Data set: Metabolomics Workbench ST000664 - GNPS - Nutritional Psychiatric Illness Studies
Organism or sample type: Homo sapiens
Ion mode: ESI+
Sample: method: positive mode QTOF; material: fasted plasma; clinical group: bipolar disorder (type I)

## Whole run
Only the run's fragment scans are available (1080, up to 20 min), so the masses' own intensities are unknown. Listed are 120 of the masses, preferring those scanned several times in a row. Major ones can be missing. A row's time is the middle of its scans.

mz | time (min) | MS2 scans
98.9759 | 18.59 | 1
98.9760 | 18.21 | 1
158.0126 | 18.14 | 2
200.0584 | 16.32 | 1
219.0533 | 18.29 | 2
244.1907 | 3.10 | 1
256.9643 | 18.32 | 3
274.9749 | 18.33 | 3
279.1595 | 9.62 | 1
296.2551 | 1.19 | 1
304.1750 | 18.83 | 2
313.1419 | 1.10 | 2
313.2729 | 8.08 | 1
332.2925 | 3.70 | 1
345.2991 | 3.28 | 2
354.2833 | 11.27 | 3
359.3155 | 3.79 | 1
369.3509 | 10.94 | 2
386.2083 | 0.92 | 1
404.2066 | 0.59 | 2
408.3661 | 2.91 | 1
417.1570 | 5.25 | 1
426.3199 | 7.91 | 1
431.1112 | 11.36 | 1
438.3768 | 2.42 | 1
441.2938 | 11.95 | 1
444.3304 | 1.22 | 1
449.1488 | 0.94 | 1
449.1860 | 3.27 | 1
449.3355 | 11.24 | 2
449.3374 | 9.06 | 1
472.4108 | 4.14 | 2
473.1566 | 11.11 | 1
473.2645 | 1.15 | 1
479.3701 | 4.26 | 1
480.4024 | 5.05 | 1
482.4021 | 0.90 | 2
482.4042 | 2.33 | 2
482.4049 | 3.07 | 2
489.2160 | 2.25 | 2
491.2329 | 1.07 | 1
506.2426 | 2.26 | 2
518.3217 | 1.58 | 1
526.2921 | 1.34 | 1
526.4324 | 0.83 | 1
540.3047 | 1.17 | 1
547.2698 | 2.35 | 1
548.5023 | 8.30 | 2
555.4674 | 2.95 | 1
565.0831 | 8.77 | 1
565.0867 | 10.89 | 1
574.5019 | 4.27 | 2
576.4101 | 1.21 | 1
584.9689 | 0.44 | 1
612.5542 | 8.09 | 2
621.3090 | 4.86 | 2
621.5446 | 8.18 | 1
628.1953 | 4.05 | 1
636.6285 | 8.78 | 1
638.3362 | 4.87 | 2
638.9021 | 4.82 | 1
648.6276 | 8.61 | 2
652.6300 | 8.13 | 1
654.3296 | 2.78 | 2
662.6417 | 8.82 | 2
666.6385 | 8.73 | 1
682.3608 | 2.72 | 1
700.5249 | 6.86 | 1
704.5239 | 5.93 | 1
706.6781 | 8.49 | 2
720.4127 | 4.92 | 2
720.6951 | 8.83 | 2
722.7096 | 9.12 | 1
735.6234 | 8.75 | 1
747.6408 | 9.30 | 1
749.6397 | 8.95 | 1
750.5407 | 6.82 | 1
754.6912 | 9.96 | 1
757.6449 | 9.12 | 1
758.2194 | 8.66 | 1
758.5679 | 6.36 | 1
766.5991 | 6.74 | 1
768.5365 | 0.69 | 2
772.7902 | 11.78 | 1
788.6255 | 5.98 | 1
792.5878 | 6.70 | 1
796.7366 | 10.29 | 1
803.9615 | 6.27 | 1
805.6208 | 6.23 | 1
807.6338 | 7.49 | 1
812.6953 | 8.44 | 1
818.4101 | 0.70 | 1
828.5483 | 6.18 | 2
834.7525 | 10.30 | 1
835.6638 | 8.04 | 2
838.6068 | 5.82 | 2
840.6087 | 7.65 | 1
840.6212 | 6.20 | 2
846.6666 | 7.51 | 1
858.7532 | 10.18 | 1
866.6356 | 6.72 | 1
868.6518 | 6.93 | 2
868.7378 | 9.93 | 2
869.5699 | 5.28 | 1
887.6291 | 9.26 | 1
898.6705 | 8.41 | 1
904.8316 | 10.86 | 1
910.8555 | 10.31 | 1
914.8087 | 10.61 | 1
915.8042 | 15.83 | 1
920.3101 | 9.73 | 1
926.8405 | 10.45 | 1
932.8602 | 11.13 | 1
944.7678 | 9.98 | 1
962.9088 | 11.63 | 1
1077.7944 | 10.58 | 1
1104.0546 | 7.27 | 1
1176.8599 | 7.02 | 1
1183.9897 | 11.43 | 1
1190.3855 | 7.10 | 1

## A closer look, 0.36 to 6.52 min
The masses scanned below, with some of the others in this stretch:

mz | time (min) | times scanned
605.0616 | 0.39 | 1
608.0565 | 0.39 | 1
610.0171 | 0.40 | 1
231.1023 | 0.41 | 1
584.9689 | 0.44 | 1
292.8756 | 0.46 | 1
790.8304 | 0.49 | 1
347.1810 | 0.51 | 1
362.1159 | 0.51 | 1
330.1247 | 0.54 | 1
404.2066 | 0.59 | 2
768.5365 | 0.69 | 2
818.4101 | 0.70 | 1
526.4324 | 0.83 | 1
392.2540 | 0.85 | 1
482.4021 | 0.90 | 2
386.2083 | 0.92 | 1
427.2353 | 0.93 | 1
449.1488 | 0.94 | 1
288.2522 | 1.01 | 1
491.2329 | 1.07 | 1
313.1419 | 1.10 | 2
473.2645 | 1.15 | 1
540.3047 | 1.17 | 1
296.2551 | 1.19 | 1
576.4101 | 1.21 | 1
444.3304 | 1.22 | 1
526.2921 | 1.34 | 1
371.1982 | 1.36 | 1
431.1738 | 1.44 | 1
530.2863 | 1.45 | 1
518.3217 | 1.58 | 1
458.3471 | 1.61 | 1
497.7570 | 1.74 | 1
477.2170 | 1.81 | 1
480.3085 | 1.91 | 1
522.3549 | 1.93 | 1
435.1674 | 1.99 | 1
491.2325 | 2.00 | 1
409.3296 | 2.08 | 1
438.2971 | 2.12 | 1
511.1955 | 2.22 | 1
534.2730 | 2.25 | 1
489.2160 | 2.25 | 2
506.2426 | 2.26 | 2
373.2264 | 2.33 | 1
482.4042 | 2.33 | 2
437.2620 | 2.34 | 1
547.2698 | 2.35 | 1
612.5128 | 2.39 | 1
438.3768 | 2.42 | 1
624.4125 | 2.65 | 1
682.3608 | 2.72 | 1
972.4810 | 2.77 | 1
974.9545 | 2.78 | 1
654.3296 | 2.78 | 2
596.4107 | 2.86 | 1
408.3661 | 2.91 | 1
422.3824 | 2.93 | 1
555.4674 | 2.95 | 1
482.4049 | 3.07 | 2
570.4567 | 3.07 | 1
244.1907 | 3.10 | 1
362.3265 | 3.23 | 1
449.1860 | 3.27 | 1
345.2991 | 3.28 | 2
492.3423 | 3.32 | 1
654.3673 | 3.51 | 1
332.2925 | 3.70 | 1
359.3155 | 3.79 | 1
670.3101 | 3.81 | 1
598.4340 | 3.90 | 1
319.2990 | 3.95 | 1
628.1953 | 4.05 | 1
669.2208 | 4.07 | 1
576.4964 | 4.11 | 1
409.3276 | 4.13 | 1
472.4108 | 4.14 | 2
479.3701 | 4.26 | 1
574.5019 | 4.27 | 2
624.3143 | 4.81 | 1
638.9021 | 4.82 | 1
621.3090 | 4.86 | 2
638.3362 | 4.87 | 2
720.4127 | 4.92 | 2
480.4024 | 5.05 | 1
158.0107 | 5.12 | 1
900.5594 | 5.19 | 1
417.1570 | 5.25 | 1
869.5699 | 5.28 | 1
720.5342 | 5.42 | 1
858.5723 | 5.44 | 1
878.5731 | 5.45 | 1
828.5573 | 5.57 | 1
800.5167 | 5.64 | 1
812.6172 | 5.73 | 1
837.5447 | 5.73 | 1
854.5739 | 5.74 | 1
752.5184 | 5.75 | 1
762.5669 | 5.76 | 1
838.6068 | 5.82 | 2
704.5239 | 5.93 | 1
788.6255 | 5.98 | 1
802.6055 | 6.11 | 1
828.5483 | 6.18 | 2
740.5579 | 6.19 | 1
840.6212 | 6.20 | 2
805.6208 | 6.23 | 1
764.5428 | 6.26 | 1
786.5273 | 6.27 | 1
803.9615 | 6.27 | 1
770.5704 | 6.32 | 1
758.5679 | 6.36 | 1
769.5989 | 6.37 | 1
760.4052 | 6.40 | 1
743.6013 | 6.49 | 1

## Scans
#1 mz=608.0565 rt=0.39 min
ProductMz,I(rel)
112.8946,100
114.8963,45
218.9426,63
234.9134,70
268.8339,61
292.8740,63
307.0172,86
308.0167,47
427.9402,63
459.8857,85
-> Reads as inorganic or metal-containing ion.

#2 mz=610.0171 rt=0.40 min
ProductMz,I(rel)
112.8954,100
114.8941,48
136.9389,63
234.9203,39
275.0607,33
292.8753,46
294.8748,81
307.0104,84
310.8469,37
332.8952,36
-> Reads as inorganic or metal-containing ion.

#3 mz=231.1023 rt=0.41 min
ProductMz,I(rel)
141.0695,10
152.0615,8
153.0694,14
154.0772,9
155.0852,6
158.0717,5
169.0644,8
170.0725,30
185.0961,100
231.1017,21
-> C14H15O3+; most likely C14H14O3 as [M+H]+. No structure assigned. Likely class: Naphthalenes.
Peaks: 141.0695 C11H9+ (loss of C3H6O3) | 153.0694 C12H9+ (loss of C2H6O3) | 155.0852 C12H11+ (loss of C2H4O3) | 169.0644 C12H9O+ (loss of C2H6O2) | 170.0725 C12H10O+• | 185.0961 C13H13O+ (loss of CH2O2) | 231.1017 C14H15O3+ precursor

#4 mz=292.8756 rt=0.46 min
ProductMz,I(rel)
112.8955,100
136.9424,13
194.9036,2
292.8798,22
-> Likely salt cluster ion: C2H6O6ClPNaK2+.

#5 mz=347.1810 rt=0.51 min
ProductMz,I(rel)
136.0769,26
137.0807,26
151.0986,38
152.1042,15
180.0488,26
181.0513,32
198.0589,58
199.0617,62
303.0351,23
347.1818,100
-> No confident formula. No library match.

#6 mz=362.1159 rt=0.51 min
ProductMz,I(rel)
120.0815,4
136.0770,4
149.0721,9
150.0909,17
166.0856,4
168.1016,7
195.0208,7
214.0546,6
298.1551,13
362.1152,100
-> Best structure, with high confidence: Omeprazole sulfone, COc1ccc2nc(S(=O)(=O)Cc3ncc(C)c(OC)c3C)[nH]c2c1 (C17H19N3O4S, [M+H]+). Likely class: Benzimidazoles.
Peaks: 120.0815 C8H10N+ | 150.0909 C9H12NO+ (piece *Cc1ncc(C)c(OC)c1C) | 166.0856 C9H12NO2+ | 168.1016 C9H14NO2+ | 214.0546 C12H10N2S+• | 298.1551 C17H20N3O2+ (loss of O2S) | 362.1152 C17H20N3O4S+ precursor
Chance of each structure for C17H19N3O4S [M+H]+: 0.94 Omeprazole sulfone, COc1ccc2nc(S(=O)(=O)Cc3ncc(C)c(OC)c3C)[nH]c2c1 | 0.06 something else

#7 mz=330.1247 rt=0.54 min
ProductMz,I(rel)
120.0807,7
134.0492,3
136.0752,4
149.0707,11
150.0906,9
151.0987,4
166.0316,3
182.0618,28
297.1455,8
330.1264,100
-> Best structure, with high confidence: Ufiprazole, COc1ccc2nc(SCc3ncc(C)c(OC)c3C)[nH]c2c1 (C17H19N3O2S, [M+H]+). Likely class: Benzimidazoles.
Peaks: 120.0807 C8H10N+ | 136.0752 C8H10NO+ (piece *c1ncc(C)c(OC)c1C) | 149.0707 C8H9N2O+ (piece *c1nc2ccc(OC)cc2[nH]1) | 150.0906 C9H12NO+ (piece *Cc1ncc(C)c(OC)c1C) | 151.0987 C9H13NO+• | 166.0316 C8H8NOS+ | 297.1455 C17H19N3O2+• | 330.1264 C17H20N3O2S+ precursor
Chance of each structure for C17H19N3O2S [M+H]+: 0.91 Ufiprazole, COc1ccc2nc(SCc3ncc(C)c(OC)c3C)[nH]c2c1 | 0.09 something else

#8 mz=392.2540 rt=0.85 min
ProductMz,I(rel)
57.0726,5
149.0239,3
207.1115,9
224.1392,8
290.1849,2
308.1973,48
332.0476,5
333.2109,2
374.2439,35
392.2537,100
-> C21H34N3O4+; most likely C21H33N3O4 as [M+H]+. No structure assigned. Likely class: Benzene and substituted derivatives.
Peaks: 149.0239 C8H5O3+ | 207.1115 C11H15N2O2+ | 224.1392 C11H18N3O2+ | 290.1849 C16H24N3O2+ | 308.1973 C16H26N3O3+ (loss of C5H8O) | 374.2439 C21H32N3O3+ (loss of H2O) | 392.2537 C21H34N3O4+ precursor
Chance of each structure for C21H33N3O4 [M+H]+: 0.12 CC(C)(C)C(=O)Nc1cc(NC(=O)C(C)(C)C)c(O)c(NC(=O)C(C)(C)C)c1 (in silico) | 0.88 something else

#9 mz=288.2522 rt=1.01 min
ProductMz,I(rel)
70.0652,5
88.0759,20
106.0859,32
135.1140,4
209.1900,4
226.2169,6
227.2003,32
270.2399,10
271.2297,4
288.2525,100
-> The ion is C16H34NO3+. Likely class: Fatty Acyls.
Peaks: 70.0652 C4H8N+ | 88.0759 C4H10NO+ | 106.0859 C4H12NO2+ | 209.1900 C14H25O+ | 226.2169 C14H28NO+ (loss of C2H6O2) | 227.2003 C14H27O2+ (loss of C2H7NO) | 288.2525 C16H34NO3+ precursor

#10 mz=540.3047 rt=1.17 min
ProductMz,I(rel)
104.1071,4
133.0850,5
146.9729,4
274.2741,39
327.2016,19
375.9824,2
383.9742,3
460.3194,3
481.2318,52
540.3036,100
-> A weak lead: LPC 18:3, C26H48NO7P, [M+Na]+. This ion alone may not settle the call.
Peaks: 104.1071 C5H14NO+ | 274.2741 C16H36NO2+ | 460.3194 C24H47NO5P+ (loss of C2HNaO2) | 481.2318 C23H39NaO7P+ (loss of C3H9N) | 540.3036 C26H48NNaO7P+ precursor

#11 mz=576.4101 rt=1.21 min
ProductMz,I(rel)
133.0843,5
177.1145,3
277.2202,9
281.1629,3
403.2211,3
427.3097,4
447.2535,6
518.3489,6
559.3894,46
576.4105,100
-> The ion is C30H58NO9+. This scan alone may not settle the call.

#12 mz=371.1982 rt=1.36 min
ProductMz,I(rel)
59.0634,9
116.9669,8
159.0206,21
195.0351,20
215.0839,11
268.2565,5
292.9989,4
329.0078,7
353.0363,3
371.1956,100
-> No confident formula. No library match.

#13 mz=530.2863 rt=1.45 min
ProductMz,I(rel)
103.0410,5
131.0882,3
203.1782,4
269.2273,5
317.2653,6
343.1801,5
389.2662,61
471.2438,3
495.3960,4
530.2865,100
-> The ion is C26H45NO8P+. Likely class: Glycerophospholipids.
Peaks: 203.1782 C15H23+ | 269.2273 C20H29+ | 389.2662 C24H37O4+ | 530.2865 C26H45NO8P+ precursor

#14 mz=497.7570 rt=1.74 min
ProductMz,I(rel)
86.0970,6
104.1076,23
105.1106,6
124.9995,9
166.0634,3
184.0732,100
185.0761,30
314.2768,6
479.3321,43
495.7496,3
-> Low-mass fragments fit 104.1076 C5H14NO+, 86.0970 C5H12N+. Often a marker: 104.1076 (choline); isomers are possible. No confident formula. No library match.

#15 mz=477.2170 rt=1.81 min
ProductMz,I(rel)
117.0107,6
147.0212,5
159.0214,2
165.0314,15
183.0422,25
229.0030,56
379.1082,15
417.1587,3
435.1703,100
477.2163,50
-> Ion formula probably C22H39O7P2+. Likely class: Benzene and substituted derivatives.
Peaks: 147.0212 C5H8O3P+ | 165.0314 C5H10O4P+ | 229.0030 C5H11O6P2+ | 379.1082 C15H25O7P2+ (loss of C7H14) | 435.1703 C19H33O7P2+ (loss of C3H6) | 477.2163 C22H39O7P2+ precursor

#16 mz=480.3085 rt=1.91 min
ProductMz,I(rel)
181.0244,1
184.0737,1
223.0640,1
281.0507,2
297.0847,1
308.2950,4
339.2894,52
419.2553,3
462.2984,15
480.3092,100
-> LPE 18:1, C23H46NO7P, [M+H]+; lysophosphatidylethanolamine by its class-specific fragments. The chain is known only by its carbons and double bonds.
Peaks: 308.2950 C20H38NO+ | 339.2894 C21H39O3+ | 419.2553 C21H40O6P+ (loss of C2H7NO) | 462.2984 C23H45NO6P+ (loss of H2O) | 480.3092 C23H47NO7P+ precursor

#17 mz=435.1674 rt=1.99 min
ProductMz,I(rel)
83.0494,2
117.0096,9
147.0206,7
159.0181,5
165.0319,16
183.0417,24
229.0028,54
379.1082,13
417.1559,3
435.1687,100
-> C19H33O7P2+; most likely C19H32O7P2 as [M+H]+. No structure assigned. Likely class: Benzene and substituted derivatives.
Peaks: 147.0206 C5H8O3P+ | 165.0319 C5H10O4P+ | 229.0028 C5H11O6P2+ | 379.1082 C15H25O7P2+ (loss of C4H8) | 435.1687 C19H33O7P2+ precursor
Chance of each structure for C19H32O7P2 [M+H]+: 0.20 CC(C)(C)c1ccc(OP2OCC(CO)(COP(O)O)CO2)c(C(C)(C)C)c1 (in silico) | 0.80 something else

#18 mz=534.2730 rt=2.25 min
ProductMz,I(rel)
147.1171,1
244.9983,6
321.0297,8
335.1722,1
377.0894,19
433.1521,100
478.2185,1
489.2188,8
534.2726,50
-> Tentative formulas, best first: C25H46NO7P2+, score 0.18. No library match.

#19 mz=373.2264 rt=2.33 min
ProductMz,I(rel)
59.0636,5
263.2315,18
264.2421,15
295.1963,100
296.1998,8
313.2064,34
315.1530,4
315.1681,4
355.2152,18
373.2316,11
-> Losses from the precursor: H2O to 355.2152, C2H4O2 to 313.2064. Tentative formulas, best first: C17H33N4O3S+, score 0.29. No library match.

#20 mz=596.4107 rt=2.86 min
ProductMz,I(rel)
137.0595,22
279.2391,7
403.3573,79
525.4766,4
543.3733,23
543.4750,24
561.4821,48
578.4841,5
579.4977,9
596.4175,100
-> The ion is C33H58NO8+.
Peaks: 137.0595 C8H9O2+ | 403.3573 C27H47O2+ | 543.3733 C29H53NO8+• | 596.4175 C33H58NO8+ precursor

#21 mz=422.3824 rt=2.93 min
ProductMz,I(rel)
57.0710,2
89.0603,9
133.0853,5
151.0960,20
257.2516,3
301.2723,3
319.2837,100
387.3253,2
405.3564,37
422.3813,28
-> C23H52NO5+; most likely C23H48O5 as [M+NH4]+. No structure assigned. Likely class: Organooxygen compounds.
Peaks: 151.0960 C6H15O4+ | 319.2837 C18H39O4+ | 405.3564 C23H49O5+ (loss of NH3) | 422.3813 C23H52NO5+ precursor

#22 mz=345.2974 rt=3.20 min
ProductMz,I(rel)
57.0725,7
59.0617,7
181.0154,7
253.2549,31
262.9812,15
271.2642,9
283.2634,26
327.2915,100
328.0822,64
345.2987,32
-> The ion is C20H41O4+. This scan alone may not settle the call.

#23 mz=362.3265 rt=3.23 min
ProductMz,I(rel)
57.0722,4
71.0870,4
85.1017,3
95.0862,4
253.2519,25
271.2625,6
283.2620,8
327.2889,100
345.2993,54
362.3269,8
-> Probably MG 17:0, C20H40O4, as [M+NH4]+.
Peaks: 95.0862 C7H11+ | 253.2519 C17H33O+ | 271.2625 C17H35O2+ (loss of C3H9NO2) | 283.2620 C18H35O2+ | 327.2889 C20H39O3+ (loss of H2O + NH3) | 345.2993 C20H41O4+ (loss of NH3) | 362.3269 C20H44NO4+ precursor

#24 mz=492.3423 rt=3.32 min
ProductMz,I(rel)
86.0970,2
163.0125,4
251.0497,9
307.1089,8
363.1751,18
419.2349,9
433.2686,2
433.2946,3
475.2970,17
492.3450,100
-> Losses from the precursor: C3H9N to 433.2686. Low-mass fragments fit 86.0970 C5H12N+. No confident formula. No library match.

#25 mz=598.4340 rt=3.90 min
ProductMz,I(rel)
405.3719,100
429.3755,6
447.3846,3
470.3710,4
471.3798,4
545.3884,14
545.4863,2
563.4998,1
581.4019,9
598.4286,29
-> C33H60NO8+; most likely C33H56O8 as [M+NH4]+. No structure assigned.
Peaks: 405.3719 C27H49O2+ | 581.4019 C33H57O8+ (loss of NH3) | 598.4286 C33H60NO8+ precursor
Chance of each structure for C33H56O8 [M+NH4]+: 0.21 CCCCCCCCCCCCCCCCCCCCCc1cc(O)cc(OC2OC(C(=O)O)C(O)C(O)C2O)c1 (in silico) | 0.79 something else

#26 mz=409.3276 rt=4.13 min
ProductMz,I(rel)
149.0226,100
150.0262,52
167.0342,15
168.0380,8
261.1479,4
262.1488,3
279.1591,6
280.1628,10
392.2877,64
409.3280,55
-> The ion is C23H46NaO4+. This ion alone may not settle the call.

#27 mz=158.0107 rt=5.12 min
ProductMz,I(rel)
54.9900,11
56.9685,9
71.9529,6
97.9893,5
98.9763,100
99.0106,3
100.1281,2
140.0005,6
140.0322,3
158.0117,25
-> Reads as inorganic or metal-containing ion.

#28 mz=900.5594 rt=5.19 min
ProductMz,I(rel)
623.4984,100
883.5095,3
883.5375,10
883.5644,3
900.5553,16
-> C47H83NO13P+; most likely C47H79O13P as [M+NH4]+. No structure assigned. Likely class: Glycerophospholipids.
Peaks: 883.5375 C47H80O13P+ (loss of NH3) | 900.5553 C47H83NO13P+ precursor

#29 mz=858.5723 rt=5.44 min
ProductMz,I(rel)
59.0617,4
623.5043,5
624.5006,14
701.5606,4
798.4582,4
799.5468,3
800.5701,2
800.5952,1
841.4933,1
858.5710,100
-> Ion formula probably C50H76N5O7+. This ion alone may not settle the call.
Peaks: 799.5468 C49H73N3O6+• | 800.5701 C48H74N5O5+ (loss of C2H2O2) | 858.5710 C50H76N5O7+ precursor

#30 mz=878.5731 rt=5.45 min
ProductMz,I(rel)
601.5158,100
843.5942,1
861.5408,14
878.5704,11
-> C45H85NO13P+; most likely C45H81O13P as [M+NH4]+. No structure assigned. Likely class: Glycerophospholipids.
Peaks: 601.5158 C39H69O4+ | 878.5704 C45H85NO13P+ precursor

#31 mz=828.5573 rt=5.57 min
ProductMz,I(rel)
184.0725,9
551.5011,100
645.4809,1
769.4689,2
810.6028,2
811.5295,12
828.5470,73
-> PI 32:0, C41H79O13P, [M+NH4]+; phosphatidylinositol by its class-specific fragments.
Peaks: 551.5011 C35H67O4+ | 811.5295 C41H80O13P+ (loss of NH3)

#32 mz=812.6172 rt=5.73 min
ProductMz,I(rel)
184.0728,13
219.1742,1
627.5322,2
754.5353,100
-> Ion formula probably C46H87NO8P+. Likely class: Glycerophospholipids.
Peaks: 184.0728 C5H15NO4P+ | 754.5353 C42H77NO8P+ (loss of C4H10)

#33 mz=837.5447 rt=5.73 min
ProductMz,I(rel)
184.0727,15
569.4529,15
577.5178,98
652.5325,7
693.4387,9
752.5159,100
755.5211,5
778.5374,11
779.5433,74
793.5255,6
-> C43H82O13P+; most likely C43H81O13P as [M+H]+. No structure assigned. Likely class: Glycerophospholipids.
Peaks: 569.4529 C30H66O7P+ | 577.5178 C37H69O4+ | 755.5211 C42H76O9P+ | 779.5433 C41H80O11P+ (loss of C2H2O2) | 793.5255 C41H78O12P+ (loss of C2H4O)

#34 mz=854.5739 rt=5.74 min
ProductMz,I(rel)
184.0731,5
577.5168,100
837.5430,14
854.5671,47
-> Appears at about the same time as scan 33, and the two masses fit one molecule, C43H81O13P, as [M+H]+ there and [M+NH4]+ here. A weak lead: PI 34:1, C43H81O13P, [M+NH4]+.
Peaks: 184.0731 C5H15NO4P+ | 577.5168 C37H69O4+ | 837.5430 C43H82O13P+ (loss of NH3) | 854.5671 C43H85NO13P+ precursor

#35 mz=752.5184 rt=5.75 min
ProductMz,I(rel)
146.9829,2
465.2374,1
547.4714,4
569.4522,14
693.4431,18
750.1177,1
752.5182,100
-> C40H76NNaO8P+; most likely C40H76NO8P as [M+Na]+. No structure assigned. Likely class: Glycerophospholipids.
Peaks: 693.4431 C37H67NaO8P+ (loss of C3H9N) | 752.5182 C40H76NNaO8P+ precursor

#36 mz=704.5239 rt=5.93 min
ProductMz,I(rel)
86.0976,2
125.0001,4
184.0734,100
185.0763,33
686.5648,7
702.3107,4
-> Fragments are those of a phosphatidylcholine. Mass fits PC 30:1, C38H74NO8P, as [M+H]+.
Peaks: 125.0001 C2H6O4P+ | 184.0734 C5H15NO4P+

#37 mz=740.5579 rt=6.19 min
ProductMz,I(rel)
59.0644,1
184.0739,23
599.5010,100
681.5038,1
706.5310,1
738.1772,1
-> The ion is C42H79NO7P+.
Peaks: 184.0739 C5H15NO4P+ | 599.5010 C39H67O4+

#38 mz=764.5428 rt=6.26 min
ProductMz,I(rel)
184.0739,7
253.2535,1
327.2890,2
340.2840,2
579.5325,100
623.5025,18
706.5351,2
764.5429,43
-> phosphatidylserine; PS 34:0; C40H78NO10P; [M+H]+.
Peaks: 579.5325 C37H71O4+ | 623.5025 C34H72O7P+ | 764.5429 C40H79NO10P+ precursor

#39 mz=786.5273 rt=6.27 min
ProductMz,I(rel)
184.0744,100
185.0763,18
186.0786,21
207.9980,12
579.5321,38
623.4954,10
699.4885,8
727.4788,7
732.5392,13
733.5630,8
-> Appears at about the same time as scan 38, and the two masses fit one molecule, C40H78NO10P, as [M+H]+ there and [M+Na]+ here. That would make the ion C40H78NNaO10P+.
Peaks: 207.9980 C3H8NNaO6P+

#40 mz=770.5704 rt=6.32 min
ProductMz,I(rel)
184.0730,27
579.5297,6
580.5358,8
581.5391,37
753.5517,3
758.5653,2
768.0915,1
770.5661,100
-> Ion formula probably C40H83NO10P+. The selected precursor is its M+2 isotope peak.

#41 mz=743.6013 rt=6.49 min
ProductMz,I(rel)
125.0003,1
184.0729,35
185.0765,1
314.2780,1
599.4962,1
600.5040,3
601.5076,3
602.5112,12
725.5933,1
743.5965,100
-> Level 3: SM 37:2;O2 | C42H83N2O6P | [M+H]+.
Peaks: 184.0729 C5H15NO4P+

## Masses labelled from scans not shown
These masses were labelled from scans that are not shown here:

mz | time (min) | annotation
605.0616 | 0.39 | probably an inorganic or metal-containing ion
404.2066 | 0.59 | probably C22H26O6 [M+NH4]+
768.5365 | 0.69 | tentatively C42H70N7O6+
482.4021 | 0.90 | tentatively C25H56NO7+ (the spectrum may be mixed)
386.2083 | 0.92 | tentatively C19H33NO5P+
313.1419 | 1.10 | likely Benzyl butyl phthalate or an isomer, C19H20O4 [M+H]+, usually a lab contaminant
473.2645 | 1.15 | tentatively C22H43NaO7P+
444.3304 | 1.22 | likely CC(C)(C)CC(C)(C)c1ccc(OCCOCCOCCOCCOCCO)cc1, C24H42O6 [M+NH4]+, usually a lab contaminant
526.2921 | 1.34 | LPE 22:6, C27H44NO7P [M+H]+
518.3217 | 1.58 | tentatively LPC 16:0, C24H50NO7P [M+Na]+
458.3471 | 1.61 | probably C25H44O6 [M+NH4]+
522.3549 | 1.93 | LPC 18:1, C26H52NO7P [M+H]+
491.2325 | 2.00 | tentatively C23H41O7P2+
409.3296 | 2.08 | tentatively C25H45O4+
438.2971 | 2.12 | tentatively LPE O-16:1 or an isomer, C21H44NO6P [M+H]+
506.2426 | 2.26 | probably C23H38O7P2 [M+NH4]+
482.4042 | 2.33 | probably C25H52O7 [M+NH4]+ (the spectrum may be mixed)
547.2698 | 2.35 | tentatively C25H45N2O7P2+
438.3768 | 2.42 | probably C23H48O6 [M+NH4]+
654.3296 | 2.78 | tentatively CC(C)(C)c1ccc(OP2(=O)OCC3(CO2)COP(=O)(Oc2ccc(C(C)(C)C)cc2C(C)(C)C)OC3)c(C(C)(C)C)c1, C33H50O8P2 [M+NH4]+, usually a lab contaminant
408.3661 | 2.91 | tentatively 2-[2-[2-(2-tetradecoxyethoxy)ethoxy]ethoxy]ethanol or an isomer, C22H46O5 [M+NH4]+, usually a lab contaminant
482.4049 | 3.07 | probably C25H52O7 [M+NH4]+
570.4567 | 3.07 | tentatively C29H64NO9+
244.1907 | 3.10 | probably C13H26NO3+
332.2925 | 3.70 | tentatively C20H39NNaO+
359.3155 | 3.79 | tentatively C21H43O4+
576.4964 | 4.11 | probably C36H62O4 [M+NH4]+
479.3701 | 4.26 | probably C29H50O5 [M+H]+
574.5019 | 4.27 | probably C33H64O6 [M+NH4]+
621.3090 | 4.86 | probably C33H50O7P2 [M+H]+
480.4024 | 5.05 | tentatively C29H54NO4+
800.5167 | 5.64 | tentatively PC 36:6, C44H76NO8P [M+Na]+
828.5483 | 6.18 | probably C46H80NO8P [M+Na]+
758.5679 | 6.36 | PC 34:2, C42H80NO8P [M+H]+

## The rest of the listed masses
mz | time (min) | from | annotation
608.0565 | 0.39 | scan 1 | probably an inorganic or metal-containing ion
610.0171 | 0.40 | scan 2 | probably an inorganic or metal-containing ion
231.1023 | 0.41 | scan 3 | probably C14H14O3 [M+H]+
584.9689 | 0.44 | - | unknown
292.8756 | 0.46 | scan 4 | probably a salt cluster ion
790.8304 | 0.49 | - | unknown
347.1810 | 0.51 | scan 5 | unknown
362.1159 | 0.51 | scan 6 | Omeprazole sulfone, C17H19N3O4S [M+H]+
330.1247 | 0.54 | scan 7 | Ufiprazole, C17H19N3O2S [M+H]+
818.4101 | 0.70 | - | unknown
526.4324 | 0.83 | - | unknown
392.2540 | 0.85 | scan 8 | probably C21H33N3O4 [M+H]+
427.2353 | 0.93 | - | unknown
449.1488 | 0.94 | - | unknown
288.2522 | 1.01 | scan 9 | C16H34NO3+
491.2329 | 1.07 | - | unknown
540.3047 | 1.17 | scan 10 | tentatively LPC 18:3, C26H48NO7P [M+Na]+
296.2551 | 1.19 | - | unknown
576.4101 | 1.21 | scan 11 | probably C30H58NO9+
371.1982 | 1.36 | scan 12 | unknown
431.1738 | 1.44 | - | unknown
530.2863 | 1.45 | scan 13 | C26H45NO8P+
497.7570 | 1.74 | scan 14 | unknown
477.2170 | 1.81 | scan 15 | tentatively C22H39O7P2+
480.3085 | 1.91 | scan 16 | LPE 18:1, C23H46NO7P [M+H]+
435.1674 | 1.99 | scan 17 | probably C19H32O7P2 [M+H]+
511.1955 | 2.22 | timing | probably [M+Na]+ of the molecule that gives 506.2426 (C23H38O7P2)
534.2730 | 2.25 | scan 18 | unknown
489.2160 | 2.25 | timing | probably [M+H]+ of the molecule that gives 506.2426 (C23H38O7P2)
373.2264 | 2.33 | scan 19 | unknown
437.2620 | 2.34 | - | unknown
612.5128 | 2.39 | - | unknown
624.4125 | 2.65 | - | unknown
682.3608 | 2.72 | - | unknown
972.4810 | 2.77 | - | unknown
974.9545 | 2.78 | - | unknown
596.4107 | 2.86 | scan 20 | C33H58NO8+
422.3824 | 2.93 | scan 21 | probably C23H48O5 [M+NH4]+
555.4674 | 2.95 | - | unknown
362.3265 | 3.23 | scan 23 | likely MG 17:0, C20H40O4 [M+NH4]+
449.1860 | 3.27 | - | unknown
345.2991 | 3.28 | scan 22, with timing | probably [M+H]+ of the molecule that gives 362.3265 (likely MG 17:0)
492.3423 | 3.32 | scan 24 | unknown
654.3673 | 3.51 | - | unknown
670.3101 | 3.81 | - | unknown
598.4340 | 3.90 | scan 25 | probably C33H56O8 [M+NH4]+
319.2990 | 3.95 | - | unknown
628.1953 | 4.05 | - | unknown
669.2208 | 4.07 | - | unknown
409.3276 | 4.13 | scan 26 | probably C23H46NaO4+
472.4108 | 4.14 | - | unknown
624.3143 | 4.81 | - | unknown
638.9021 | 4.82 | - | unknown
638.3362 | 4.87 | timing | probably [M+NH4]+ of the molecule that gives 621.3090 (C33H50O7P2)
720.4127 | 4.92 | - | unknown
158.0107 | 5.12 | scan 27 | probably an inorganic or metal-containing ion
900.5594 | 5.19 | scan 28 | probably C47H79O13P [M+NH4]+
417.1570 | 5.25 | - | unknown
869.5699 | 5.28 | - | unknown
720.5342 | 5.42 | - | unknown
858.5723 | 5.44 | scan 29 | tentatively C50H76N5O7+
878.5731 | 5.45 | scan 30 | probably C45H81O13P [M+NH4]+
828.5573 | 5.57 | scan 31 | PI 32:0, C41H79O13P [M+NH4]+
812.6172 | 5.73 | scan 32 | tentatively C46H87NO8P+
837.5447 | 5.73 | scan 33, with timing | probably [M+H]+ of the molecule that gives 854.5739 (tentatively PI 34:1)
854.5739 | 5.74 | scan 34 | tentatively PI 34:1, C43H81O13P [M+NH4]+
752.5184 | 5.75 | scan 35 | probably C40H76NO8P [M+Na]+
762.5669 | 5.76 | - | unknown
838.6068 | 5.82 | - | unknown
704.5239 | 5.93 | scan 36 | PC 30:1, C38H74NO8P [M+H]+
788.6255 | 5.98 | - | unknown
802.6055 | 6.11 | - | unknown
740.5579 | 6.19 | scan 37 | C42H79NO7P+
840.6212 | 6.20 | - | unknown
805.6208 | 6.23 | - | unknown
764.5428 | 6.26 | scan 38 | PS 34:0, C40H78NO10P [M+H]+
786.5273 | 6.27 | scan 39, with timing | probably [M+Na]+ of the molecule that gives 764.5428 (PS 34:0)
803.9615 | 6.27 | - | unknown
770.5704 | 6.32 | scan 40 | perhaps an isotope peak of C40H83NO10P+
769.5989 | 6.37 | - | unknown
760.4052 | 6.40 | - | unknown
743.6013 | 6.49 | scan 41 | SM 37:2;O2, C42H83N2O6P [M+H]+

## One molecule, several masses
- At 2.26 min, 3 masses probably come from one molecule, C23H38O7P2: 506.2426 [M+NH4]+, 489.2160 [M+H]+ and 511.1955 [M+Na]+.
- At 3.23 min, 2 masses probably come from one molecule, likely MG 17:0 (C20H40O4): 362.3265 [M+NH4]+ and 345.2991 [M+H]+.
- At 4.86 min, 2 masses probably come from one molecule, C33H50O7P2: 621.3090 [M+H]+ and 638.3362 [M+NH4]+.
- At 5.74 min, 2 masses probably come from one molecule, tentatively PI 34:1 (C43H81O13P): 854.5739 [M+NH4]+ and 837.5447 [M+H]+.
- At 6.26 min, 2 masses probably come from one molecule, PS 34:0 (C40H78NO10P): 764.5428 [M+H]+ and 786.5273 [M+Na]+.